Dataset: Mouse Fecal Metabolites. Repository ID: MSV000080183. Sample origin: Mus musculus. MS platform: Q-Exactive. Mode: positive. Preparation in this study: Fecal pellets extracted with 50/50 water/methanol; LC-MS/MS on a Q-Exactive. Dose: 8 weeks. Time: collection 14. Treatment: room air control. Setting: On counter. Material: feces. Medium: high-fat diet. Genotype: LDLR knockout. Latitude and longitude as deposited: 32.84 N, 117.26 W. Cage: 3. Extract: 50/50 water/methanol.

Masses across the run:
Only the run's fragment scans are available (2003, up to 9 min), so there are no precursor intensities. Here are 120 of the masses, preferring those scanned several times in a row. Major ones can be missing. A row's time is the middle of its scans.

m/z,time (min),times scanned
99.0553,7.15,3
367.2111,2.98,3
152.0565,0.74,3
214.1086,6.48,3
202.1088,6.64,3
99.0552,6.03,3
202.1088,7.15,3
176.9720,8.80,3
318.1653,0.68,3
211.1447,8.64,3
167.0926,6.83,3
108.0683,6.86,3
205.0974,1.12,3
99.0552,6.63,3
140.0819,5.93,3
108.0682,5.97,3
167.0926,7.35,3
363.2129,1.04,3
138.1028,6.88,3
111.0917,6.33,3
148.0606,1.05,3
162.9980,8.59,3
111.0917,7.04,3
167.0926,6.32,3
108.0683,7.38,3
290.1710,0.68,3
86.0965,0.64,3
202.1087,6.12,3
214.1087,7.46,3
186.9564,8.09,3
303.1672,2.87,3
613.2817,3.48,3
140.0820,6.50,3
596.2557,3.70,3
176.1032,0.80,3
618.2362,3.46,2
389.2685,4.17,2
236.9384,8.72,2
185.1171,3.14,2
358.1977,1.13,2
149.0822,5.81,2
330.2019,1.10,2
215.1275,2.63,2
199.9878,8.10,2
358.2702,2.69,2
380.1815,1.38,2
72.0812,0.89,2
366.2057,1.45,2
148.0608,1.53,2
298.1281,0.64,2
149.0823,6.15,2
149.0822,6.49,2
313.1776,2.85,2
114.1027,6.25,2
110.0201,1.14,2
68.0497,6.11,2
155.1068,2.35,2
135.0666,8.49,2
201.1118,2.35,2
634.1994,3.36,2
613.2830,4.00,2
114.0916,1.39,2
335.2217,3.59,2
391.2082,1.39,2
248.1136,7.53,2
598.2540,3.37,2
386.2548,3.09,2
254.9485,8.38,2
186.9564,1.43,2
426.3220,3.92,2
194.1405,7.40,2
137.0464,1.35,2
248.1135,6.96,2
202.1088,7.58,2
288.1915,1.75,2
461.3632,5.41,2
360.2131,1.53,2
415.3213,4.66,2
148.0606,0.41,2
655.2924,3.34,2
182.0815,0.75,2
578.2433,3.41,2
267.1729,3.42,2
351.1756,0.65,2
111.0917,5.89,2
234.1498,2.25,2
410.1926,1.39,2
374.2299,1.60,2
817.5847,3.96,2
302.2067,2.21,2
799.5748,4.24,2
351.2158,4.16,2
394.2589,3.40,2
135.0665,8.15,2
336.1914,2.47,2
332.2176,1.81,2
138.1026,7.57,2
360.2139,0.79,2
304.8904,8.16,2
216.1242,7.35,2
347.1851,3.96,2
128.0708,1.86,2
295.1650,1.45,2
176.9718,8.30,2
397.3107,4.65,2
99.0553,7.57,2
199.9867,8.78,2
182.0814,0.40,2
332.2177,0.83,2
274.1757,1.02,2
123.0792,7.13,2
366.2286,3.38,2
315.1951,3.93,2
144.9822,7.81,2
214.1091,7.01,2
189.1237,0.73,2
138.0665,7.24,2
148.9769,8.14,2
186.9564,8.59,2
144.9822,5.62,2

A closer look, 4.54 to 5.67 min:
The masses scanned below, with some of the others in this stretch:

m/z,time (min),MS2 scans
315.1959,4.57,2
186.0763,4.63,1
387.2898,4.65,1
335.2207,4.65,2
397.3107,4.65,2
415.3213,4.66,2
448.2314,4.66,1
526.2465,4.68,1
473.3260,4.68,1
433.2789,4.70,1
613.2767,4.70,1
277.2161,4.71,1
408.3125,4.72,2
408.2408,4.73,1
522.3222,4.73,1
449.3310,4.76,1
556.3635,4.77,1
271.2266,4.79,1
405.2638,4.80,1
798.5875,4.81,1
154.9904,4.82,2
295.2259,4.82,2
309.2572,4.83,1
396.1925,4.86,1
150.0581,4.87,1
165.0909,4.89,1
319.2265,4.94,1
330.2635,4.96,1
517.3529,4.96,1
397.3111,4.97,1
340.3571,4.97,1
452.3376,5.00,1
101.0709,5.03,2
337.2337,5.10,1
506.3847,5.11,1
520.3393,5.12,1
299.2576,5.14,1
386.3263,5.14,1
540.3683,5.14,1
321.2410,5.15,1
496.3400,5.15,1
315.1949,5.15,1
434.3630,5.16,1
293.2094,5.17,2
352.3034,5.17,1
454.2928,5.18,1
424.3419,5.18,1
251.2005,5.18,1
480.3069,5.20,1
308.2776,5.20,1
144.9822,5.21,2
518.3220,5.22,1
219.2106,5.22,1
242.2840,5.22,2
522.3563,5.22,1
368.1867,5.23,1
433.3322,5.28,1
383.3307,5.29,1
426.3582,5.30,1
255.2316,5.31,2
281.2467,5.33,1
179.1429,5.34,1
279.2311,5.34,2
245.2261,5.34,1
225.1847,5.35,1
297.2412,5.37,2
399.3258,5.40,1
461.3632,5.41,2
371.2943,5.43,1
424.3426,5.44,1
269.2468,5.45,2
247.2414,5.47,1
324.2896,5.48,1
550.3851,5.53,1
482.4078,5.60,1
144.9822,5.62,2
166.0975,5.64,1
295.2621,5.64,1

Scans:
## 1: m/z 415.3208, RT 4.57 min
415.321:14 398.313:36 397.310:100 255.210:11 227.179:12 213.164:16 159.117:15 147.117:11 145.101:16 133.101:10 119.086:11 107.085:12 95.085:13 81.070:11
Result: Composition C27H43O3+; not identified further.
Fragment ions:
- 81.070: C6H9+
- 95.085: C7H11+
- 107.085: C8H11+
- 119.086: C9H11+
- 133.101: C10H13+
- 145.101: C11H13+
- 147.117: C11H15+
- 159.117: C12H15+
- 213.164: C16H21+
- 227.179: C17H23+
- 255.210: C19H27+
- 397.310: C27H41O2+ loss of H2O
- 415.321: precursor

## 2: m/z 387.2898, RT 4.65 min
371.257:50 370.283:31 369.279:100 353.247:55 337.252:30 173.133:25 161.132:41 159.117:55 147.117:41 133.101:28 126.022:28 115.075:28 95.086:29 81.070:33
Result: Composition C25H39O3+; not identified further.
Fragment ions:
- 81.070: C6H9+
- 95.086: C7H11+
- 115.075: C6H11O2+
- 133.101: C10H13+
- 147.117: C11H15+
- 159.117: C12H15+
- 161.132: C12H17+
- 173.133: C13H17+
- 337.252: C24H33O+
- 353.247: C24H33O2+
- 369.279: C25H37O2+ loss of H2O
- 371.257: C24H35O3+ loss of CH4

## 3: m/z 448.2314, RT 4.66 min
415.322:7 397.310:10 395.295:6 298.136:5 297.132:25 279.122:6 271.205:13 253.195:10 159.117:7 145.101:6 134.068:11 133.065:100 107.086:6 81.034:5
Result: Ion C24H34NO7+, likely [M+NH4]+ of C24H30O7; structure open.
Fragment ions:
- 81.034: C5H5O+
- 107.086: C8H11+
- 133.065: C9H9O+
- 145.101: C11H13+
- 159.117: C12H15+
- 253.195: C19H25+
- 271.205: C19H27O+
- 279.122: C15H19O5+
- 297.132: C15H21O6+

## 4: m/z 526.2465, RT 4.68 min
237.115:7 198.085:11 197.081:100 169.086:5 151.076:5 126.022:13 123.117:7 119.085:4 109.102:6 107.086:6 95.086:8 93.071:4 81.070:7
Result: Fragments with one fitting formula: 123.117 C9H15+, 109.102 C8H13+, 107.086 C8H11+, 95.086 C7H11+, 81.070 C6H9+. No formula scored well. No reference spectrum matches.

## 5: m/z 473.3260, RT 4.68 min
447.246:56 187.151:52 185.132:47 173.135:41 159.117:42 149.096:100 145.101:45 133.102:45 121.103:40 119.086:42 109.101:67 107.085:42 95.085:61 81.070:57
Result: Ion C29H45O5+, likely [M+H]+ of C29H44O5; structure open.
Fragment ions:
- 81.070: C6H9+
- 95.085: C7H11+
- 107.085: C8H11+
- 109.101: C8H13+
- 119.086: C9H11+
- 133.102: C10H13+
- 145.101: C11H13+
- 149.096: C10H13O+
- 159.117: C12H15+
- 185.132: C14H17+

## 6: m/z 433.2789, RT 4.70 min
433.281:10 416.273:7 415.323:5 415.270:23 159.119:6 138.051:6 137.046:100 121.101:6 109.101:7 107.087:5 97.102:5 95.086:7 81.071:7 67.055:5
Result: Ion C23H37N4O4+, likely [M+H]+ of C23H36N4O4; structure open.
Fragment ions:
- 67.055: C5H7+
- 81.071: C6H9+
- 95.086: C7H11+
- 97.102: C7H13+
- 107.087: C8H11+
- 109.101: C8H13+
- 121.101: C9H13+
- 137.046: C5H5N4O+
- 415.270: C23H35N4O3+ loss of H2O
- 433.281: precursor

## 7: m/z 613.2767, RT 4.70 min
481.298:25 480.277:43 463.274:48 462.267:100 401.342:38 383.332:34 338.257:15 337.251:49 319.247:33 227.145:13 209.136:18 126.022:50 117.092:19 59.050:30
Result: [M+NH4]+ of C26H45NO10S2; a weak lead is 3-Sulfocholyltaurine, CC(CCC(=O)NCCS(=O)(=O)O)C1CCC2C3C(O)CC4CC(OS(=O)(=O)O)CCC4(C)C3CC(O)C12C or something close to it.
Fragment ions:
- 59.050: C3H7O+
- 117.092: C6H13O2+
- 126.022: C2H8NO3S+
- 209.136: C13H21S+
- 227.145: C13H23OS+
- 383.332: C24H47OS+
- 401.342: C24H49O2S+
- 462.267: C22H40NO9+
- 463.274: C23H43O7S+
Possible structures for C26H45NO10S2 [M+NH4]+ (probability):
- 3-Sulfocholyltaurine, CC(CCC(=O)NCCS(=O)(=O)O)C1CCC2C3C(O)CC4CC(OS(=O)(=O)O)CCC4(C)C3CC(O)C12C 0.14
- CC(CCC(=O)NCCS(=O)(=O)O)C1CCC2C3C(OS(=O)(=O)O)CC4CC(O)CCC4(C)C3CC(O)C12C 0.08
- not listed 0.78

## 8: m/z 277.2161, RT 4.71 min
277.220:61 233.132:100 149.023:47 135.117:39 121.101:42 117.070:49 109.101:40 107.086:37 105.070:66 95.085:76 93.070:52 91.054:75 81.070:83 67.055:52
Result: Fragments with one fitting formula: 135.117 C10H15+, 121.101 C9H13+, 117.070 C9H9+, 109.101 C8H13+, 107.086 C8H11+, 105.070 C8H9+, 95.085 C7H11+, 93.070 C7H9+, 91.054 C7H7+, 81.070 C6H9+, 67.055 C5H7+. Possible markers: 91.054 (benzyl or tropylium). No formula scored well. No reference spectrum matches.

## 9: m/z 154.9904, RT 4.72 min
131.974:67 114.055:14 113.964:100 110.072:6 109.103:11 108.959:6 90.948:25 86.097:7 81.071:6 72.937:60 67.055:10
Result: Likely inorganic or metal-containing ion.

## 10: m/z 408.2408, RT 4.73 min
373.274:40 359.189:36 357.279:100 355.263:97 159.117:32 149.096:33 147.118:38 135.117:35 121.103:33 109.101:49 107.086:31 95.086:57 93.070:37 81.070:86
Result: Ion C19H38NO6S+, likely [M+NH4]+ of C19H34O6S; structure open. A better scan would help confirm this.
Fragment ions:
- 81.070: C6H9+
- 93.070: C7H9+
- 95.086: C7H11+
- 107.086: C8H11+
- 109.101: C8H13+
- 135.117: C10H15+
- 147.118: C11H15+
- 149.096: C10H13O+
- 159.117: C12H15+
- 359.189: C18H31O5S+

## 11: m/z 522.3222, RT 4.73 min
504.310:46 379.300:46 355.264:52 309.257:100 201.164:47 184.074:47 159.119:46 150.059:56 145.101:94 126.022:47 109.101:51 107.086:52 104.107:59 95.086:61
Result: Precursor loses H2O to 504.310. Fragments with one fitting formula: 145.101 C11H13+, 109.101 C8H13+, 107.086 C8H11+, 104.107 C5H14NO+, 95.086 C7H11+. Possible markers: 104.107 (choline). No formula scored well. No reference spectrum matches. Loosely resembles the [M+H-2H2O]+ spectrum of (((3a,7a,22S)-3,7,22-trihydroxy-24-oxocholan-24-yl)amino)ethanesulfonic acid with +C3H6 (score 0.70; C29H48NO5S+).

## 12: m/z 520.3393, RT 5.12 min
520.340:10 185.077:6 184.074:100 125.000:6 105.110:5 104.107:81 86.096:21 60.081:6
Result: Level 3: LPC 18:2 | C26H50NO7P | [M+H]+. Double-bond position and branching are not determined.
Fragment ions:
- 60.081: C3H10N+
- 86.096: C5H12N+
- 104.107: C5H14NO+
- 125.000: C2H6O4P+
- 184.074: C5H15NO4P+
- 520.340: precursor

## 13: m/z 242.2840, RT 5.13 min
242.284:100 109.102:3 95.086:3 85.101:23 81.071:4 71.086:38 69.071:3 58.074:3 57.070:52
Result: Composition C16H36N+; not identified further.
Fragment ions:
- 57.070: C4H9+
- 69.071: C5H9+
- 71.086: C5H11+
- 85.101: C6H13+
- 242.284: precursor

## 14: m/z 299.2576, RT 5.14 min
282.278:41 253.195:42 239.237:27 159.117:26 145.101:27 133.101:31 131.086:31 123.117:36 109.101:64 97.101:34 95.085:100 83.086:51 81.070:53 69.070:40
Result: Composition C18H35O3+; not identified further.
Fragment ions:
- 69.070: C5H9+
- 81.070: C6H9+
- 83.086: C6H11+
- 95.085: C7H11+
- 97.101: C7H13+
- 109.101: C8H13+
- 123.117: C9H15+
- 131.086: C10H11+
- 133.101: C10H13+
- 145.101: C11H13+
- 159.117: C12H15+
- 239.237: C16H31O+ loss of C2H4O2

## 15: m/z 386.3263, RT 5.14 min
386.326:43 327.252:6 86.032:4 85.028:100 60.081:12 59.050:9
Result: Lipid: CAR 15:0 (C22H43NO4, [M+H]+). Branching and the place of the chain on the backbone are not determined.
Fragment ions:
- 59.050: C3H7O+
- 60.081: C3H10N+
- 85.028: C4H5O2+
- 327.252: C19H35O4+ loss of C3H9N
- 386.326: precursor

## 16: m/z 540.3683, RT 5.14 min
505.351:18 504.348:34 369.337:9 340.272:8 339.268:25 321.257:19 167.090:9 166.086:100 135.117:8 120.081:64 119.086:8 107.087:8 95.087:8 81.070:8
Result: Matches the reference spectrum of Phe-DCA. Formula C33H49NO5, ion [M+H]+, structure CC(CCC(=O)NC(Cc1ccccc1)C(=O)O)C1CCC2C3CCC4CC(O)CCC4(C)C3CC(O)C12C. Alternative with the same formula: Phe-HDCA (CC(CCC(=O)NC(Cc1ccccc1)C(=O)O)C1CCC2C3CC(O)C4CC(O)CCC4(C)C3CCC12C).
Fragment ions:
- 81.070: C6H9+
- 95.087: C7H11+
- 107.087: C8H11+
- 119.086: C9H11+
- 120.081: C8H10N+
- 135.117: C10H15+
- 166.086: C9H12NO2+
- 321.257: C24H33+
- 339.268: C24H35O+
- 504.348: C33H46NO3+ loss of 2 H2O
- 505.351: C33H47NO3+•

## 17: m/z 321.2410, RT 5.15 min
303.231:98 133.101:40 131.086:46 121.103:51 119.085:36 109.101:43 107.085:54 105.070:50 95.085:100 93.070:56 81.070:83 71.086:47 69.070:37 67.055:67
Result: Ion C20H33O3+, likely [M+H]+ of C20H32O3; structure open.
Fragment ions:
- 67.055: C5H7+
- 69.070: C5H9+
- 71.086: C5H11+
- 81.070: C6H9+
- 93.070: C7H9+
- 95.085: C7H11+
- 105.070: C8H9+
- 107.085: C8H11+
- 109.101: C8H13+
- 119.085: C9H11+
- 131.086: C10H11+
- 133.101: C10H13+
- 303.231: C20H31O2+ loss of H2O

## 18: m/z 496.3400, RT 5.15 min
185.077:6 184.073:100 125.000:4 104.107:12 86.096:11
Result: [M+H]+ of LPC 16:0, C24H50NO7P (rule-based lipid annotation). Branching and the place of the chain on the backbone are not determined.
Fragment ions:
- 86.096: C5H12N+
- 104.107: C5H14NO+
- 125.000: C2H6O4P+
- 184.073: C5H15NO4P+

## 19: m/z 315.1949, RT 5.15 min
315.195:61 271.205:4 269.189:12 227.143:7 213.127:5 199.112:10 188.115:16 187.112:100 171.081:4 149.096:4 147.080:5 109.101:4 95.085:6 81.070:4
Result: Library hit: 1,4a-dimethyl-9-oxo-7-propan-2-yl-3,4,10,10a-tetrahydro-2H-phenanthrene-1-carboxylic acid; C20H26O3; [M+H]+; CC(C)c1ccc2c(c1)C(=O)CC1C(C)(C(=O)O)CCCC21C.
Fragment ions:
- 147.080: C10H11O+
- 171.081: C12H11O+
- 187.112: C13H15O+
- 199.112: C14H15O+
- 213.127: C15H17O+
- 227.143: C16H19O+ loss of C4H8O2
- 269.189: C19H25O+ loss of CH2O2
- 271.205: C19H27O+ loss of CO2
- 315.195: precursor

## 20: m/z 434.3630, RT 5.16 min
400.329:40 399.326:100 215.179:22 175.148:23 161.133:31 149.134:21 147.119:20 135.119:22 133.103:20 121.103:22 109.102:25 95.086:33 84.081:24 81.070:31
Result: Composition C27H48NO3+; not identified further.
Fragment ions:
- 81.070: C6H9+
- 95.086: C7H11+
- 109.102: C8H13+
- 161.133: C12H17+
- 175.148: C13H19+
- 215.179: C16H23+
- 399.326: C27H43O2+ loss of H2O + NH3

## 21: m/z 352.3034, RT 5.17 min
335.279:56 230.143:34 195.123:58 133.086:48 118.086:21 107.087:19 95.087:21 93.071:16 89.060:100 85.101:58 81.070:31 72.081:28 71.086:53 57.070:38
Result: Composition C18H42NO5+; not identified further.
Fragment ions:
- 57.070: C4H9+
- 71.086: C5H11+
- 81.070: C6H9+
- 85.101: C6H13+
- 93.071: C7H9+
- 95.087: C7H11+
- 195.123: C8H19O5+
- 335.279: C18H39O5+ loss of NH3

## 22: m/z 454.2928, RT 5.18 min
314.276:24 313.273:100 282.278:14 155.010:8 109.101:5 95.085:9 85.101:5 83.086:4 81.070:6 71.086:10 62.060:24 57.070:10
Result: lysophosphatidylethanolamine; LPE 16:0; C21H44NO7P; [M+H]+. Branching and the place of the chain on the backbone are not determined.
Fragment ions:
- 57.070: C4H9+
- 62.060: C2H8NO+
- 71.086: C5H11+
- 81.070: C6H9+
- 83.086: C6H11+
- 85.101: C6H13+
- 95.085: C7H11+
- 109.101: C8H13+
- 155.010: C3H8O5P+
- 282.278: C18H36NO+
- 313.273: C19H37O3+

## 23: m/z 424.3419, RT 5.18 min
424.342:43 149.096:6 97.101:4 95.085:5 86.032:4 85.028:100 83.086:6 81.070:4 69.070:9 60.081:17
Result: Composition C25H46NO4+; not identified further.
Fragment ions:
- 60.081: C3H10N+
- 69.070: C5H9+
- 81.070: C6H9+
- 83.086: C6H11+
- 85.028: C4H5O2+
- 95.085: C7H11+
- 97.101: C7H13+
- 149.096: C10H13O+
- 424.342: precursor

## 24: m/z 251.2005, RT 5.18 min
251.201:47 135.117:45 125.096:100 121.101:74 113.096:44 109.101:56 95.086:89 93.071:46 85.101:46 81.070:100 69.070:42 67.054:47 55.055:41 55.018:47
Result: Composition C16H27O2+; not identified further.
Fragment ions:
- 55.018: C3H3O+
- 55.055: C4H7+
- 67.054: C5H7+
- 69.070: C5H9+
- 81.070: C6H9+
- 85.101: C6H13+
- 93.071: C7H9+
- 95.086: C7H11+
- 109.101: C8H13+
- 113.096: C7H13O+
- 121.101: C9H13+
- 125.096: C8H13O+
- 135.117: C10H15+
- 251.201: precursor

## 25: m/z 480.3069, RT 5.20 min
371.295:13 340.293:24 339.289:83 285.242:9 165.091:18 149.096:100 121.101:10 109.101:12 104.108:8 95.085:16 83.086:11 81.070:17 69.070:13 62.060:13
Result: Lipid: LPE 18:1 (C23H46NO7P, [M+H]+).
Fragment ions:
- 62.060: C2H8NO+
- 69.070: C5H9+
- 81.070: C6H9+
- 83.086: C6H11+
- 95.085: C7H11+
- 109.101: C8H13+
- 121.101: C9H13+
- 149.096: C10H13O+
- 165.091: C10H13O2+
- 285.242: C17H33O3+
- 339.289: C21H39O3+

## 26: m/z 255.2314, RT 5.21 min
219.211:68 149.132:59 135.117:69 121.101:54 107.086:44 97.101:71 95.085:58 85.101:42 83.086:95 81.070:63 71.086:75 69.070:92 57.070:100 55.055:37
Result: Composition C16H31O2+; not identified further. Likely class: Fatty Acyls.
Fragment ions:
- 55.055: C4H7+
- 57.070: C4H9+
- 69.070: C5H9+
- 71.086: C5H11+
- 81.070: C6H9+
- 83.086: C6H11+
- 85.101: C6H13+
- 95.085: C7H11+
- 97.101: C7H13+
- 107.086: C8H11+
- 121.101: C9H13+
- 135.117: C10H15+
- 219.211: C16H27+ loss of 2 H2O

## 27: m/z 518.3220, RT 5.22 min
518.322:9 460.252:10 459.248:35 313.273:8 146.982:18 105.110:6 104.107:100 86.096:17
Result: Comes out with scan 18, and the two masses fit one molecule, C24H50NO7P, as [M+H]+ there and [M+Na]+ here. Lipid LPC 16:0 (C24H50NO7P, [M+Na]+), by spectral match. Branching and the place of the chain on the backbone are not determined.
Fragment ions:
- 86.096: C5H12N+
- 104.107: C5H14NO+
- 146.982: C2H5NaO4P+
- 313.273: C19H37O3+
- 459.248: C21H41NaO7P+ loss of C3H9N
- 518.322: precursor

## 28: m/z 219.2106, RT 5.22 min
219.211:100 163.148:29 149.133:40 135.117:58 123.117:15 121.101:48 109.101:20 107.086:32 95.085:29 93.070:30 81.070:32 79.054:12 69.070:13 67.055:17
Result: Composition C16H27+; not identified further.
Fragment ions:
- 67.055: C5H7+
- 69.070: C5H9+
- 79.054: C6H7+
- 81.070: C6H9+
- 93.070: C7H9+
- 95.085: C7H11+
- 107.086: C8H11+
- 109.101: C8H13+
- 121.101: C9H13+ loss of C7H14
- 123.117: C9H15+ loss of C7H12
- 135.117: C10H15+ loss of C6H12
- 149.133: C11H17+ loss of C5H10
- 163.148: C12H19+ loss of C4H8
- 219.211: precursor

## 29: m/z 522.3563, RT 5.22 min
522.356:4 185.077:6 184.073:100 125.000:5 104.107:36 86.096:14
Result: [M+H]+ of LPC 18:1, C26H52NO7P (rule-based lipid annotation). The chain is known only by its carbons and double bonds.
Fragment ions:
- 86.096: C5H12N+
- 104.107: C5H14NO+
- 125.000: C2H6O4P+
- 184.073: C5H15NO4P+
- 522.356: precursor

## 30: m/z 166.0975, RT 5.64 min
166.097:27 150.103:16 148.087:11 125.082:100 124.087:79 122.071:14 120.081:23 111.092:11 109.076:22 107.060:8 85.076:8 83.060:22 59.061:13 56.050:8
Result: Ion C8H12N3O+, likely [M+H]+ of C8H11N3O; structure open.
Fragment ions:
- 56.050: C3H6N+
- 59.061: C2H7N2+
- 83.060: C4H7N2+ loss of C4H5NO
- 85.076: C4H9N2+ loss of C4H3NO
- 107.060: C6H7N2+ loss of C2H5NO
- 109.076: C6H9N2+ loss of C2H3NO
- 111.092: C6H11N2+ loss of C2HNO
- 122.071: C6H8N3+ loss of C2H4O
- 124.087: C6H10N3+ loss of C2H2O
- 148.087: C8H10N3+ loss of H2O
- 166.097: precursor
Possible structures for C8H11N3O [M+H]+ (probability):
- N-(2,5-dimethylpyrimidin-4-yl)acetamide, CC(=O)Nc1nc(C)ncc1C (in silico) 0.09
- CC(=O)Nc1cnc(C)nc1C (in silico) 0.04
- CC(=O)Nc1nc(C)cnc1C (in silico) 0.04
- not listed 0.83

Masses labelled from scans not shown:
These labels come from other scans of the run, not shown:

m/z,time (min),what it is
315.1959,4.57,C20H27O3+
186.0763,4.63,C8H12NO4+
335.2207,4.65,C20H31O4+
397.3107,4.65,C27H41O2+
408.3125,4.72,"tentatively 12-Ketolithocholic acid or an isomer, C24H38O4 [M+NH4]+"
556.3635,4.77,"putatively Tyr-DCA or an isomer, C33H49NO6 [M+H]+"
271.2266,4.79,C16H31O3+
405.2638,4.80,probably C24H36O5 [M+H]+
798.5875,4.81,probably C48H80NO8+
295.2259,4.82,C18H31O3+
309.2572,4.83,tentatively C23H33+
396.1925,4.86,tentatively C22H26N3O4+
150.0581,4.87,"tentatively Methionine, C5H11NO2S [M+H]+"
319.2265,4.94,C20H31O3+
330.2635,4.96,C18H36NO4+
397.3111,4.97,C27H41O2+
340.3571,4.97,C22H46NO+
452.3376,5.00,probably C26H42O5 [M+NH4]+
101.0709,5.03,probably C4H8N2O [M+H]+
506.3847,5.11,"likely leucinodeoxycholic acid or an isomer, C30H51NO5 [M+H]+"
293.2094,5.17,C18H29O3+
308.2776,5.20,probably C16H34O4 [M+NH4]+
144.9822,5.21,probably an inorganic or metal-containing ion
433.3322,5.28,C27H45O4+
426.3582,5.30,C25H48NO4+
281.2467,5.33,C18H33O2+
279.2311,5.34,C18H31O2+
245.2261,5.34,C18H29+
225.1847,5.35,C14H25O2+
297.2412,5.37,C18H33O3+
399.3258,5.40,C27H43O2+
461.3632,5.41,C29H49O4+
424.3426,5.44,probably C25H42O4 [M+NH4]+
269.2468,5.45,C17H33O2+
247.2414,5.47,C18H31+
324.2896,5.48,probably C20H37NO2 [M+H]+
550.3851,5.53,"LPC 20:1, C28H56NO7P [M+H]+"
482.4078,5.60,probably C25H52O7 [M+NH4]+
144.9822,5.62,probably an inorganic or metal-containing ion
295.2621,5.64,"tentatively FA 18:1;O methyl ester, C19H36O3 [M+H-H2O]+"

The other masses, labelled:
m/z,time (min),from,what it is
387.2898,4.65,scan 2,C25H39O3+
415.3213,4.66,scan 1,C27H43O3+
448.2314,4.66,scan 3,probably C24H30O7 [M+NH4]+
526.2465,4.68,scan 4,not assigned
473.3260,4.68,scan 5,probably C29H44O5 [M+H]+
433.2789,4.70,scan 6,probably C23H36N4O4 [M+H]+
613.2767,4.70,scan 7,"tentatively 3-Sulfocholyltaurine or an isomer, C26H45NO10S2 [M+NH4]+"
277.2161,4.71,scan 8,not assigned
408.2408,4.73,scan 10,probably C19H34O6S [M+NH4]+
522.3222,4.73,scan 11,not assigned
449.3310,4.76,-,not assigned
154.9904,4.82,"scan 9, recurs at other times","probably an inorganic or metal-containing ion (perhaps background, or a peak's tail)"
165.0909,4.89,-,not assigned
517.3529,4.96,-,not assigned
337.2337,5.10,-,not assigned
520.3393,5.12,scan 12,"LPC 18:2, C26H50NO7P [M+H]+"
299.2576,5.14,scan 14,C18H35O3+
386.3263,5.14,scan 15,"CAR 15:0, C22H43NO4 [M+H]+"
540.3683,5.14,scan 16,"putatively Phe-DCA or an isomer, C33H49NO5 [M+H]+"
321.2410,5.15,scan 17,probably C20H32O3 [M+H]+
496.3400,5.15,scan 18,"LPC 16:0, C24H50NO7P [M+H]+"
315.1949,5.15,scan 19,"putatively 1,4a-dimethyl-9-oxo-7-propan-2-yl-3,4,10,10a-tetrahydro-2H-phenanthrene-1-carboxylic acid, C20H26O3 [M+H]+"
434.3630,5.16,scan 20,C27H48NO3+
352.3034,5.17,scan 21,C18H42NO5+
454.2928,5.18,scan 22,"LPE 16:0, C21H44NO7P [M+H]+"
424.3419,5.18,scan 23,C25H46NO4+
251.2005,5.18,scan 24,C16H27O2+
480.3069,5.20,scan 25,"LPE 18:1, C23H46NO7P [M+H]+"
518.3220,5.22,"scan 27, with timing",probably [M+Na]+ of the molecule that gives 496.3400 (LPC 16:0)
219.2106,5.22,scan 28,C16H27+
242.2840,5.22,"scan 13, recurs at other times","C16H36N+ (perhaps background, or a peak's tail)"
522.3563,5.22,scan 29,"LPC 18:1, C26H52NO7P [M+H]+"
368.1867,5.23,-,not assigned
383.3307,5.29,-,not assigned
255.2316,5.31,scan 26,C16H31O2+
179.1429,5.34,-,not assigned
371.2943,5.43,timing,probably [M+H-2H2O]+ of the molecule that gives 424.3426 (C25H42O4)
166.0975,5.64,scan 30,probably C8H11N3O [M+H]+

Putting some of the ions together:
- At 5.15 min, 2 masses probably come from one molecule, LPC 16:0 (C24H50NO7P): 496.3400 [M+H]+ and 518.3220 [M+Na]+.
- At 5.44 min, 2 masses probably come from one molecule, C25H42O4: 424.3426 [M+NH4]+ and 371.2943 [M+H-2H2O]+.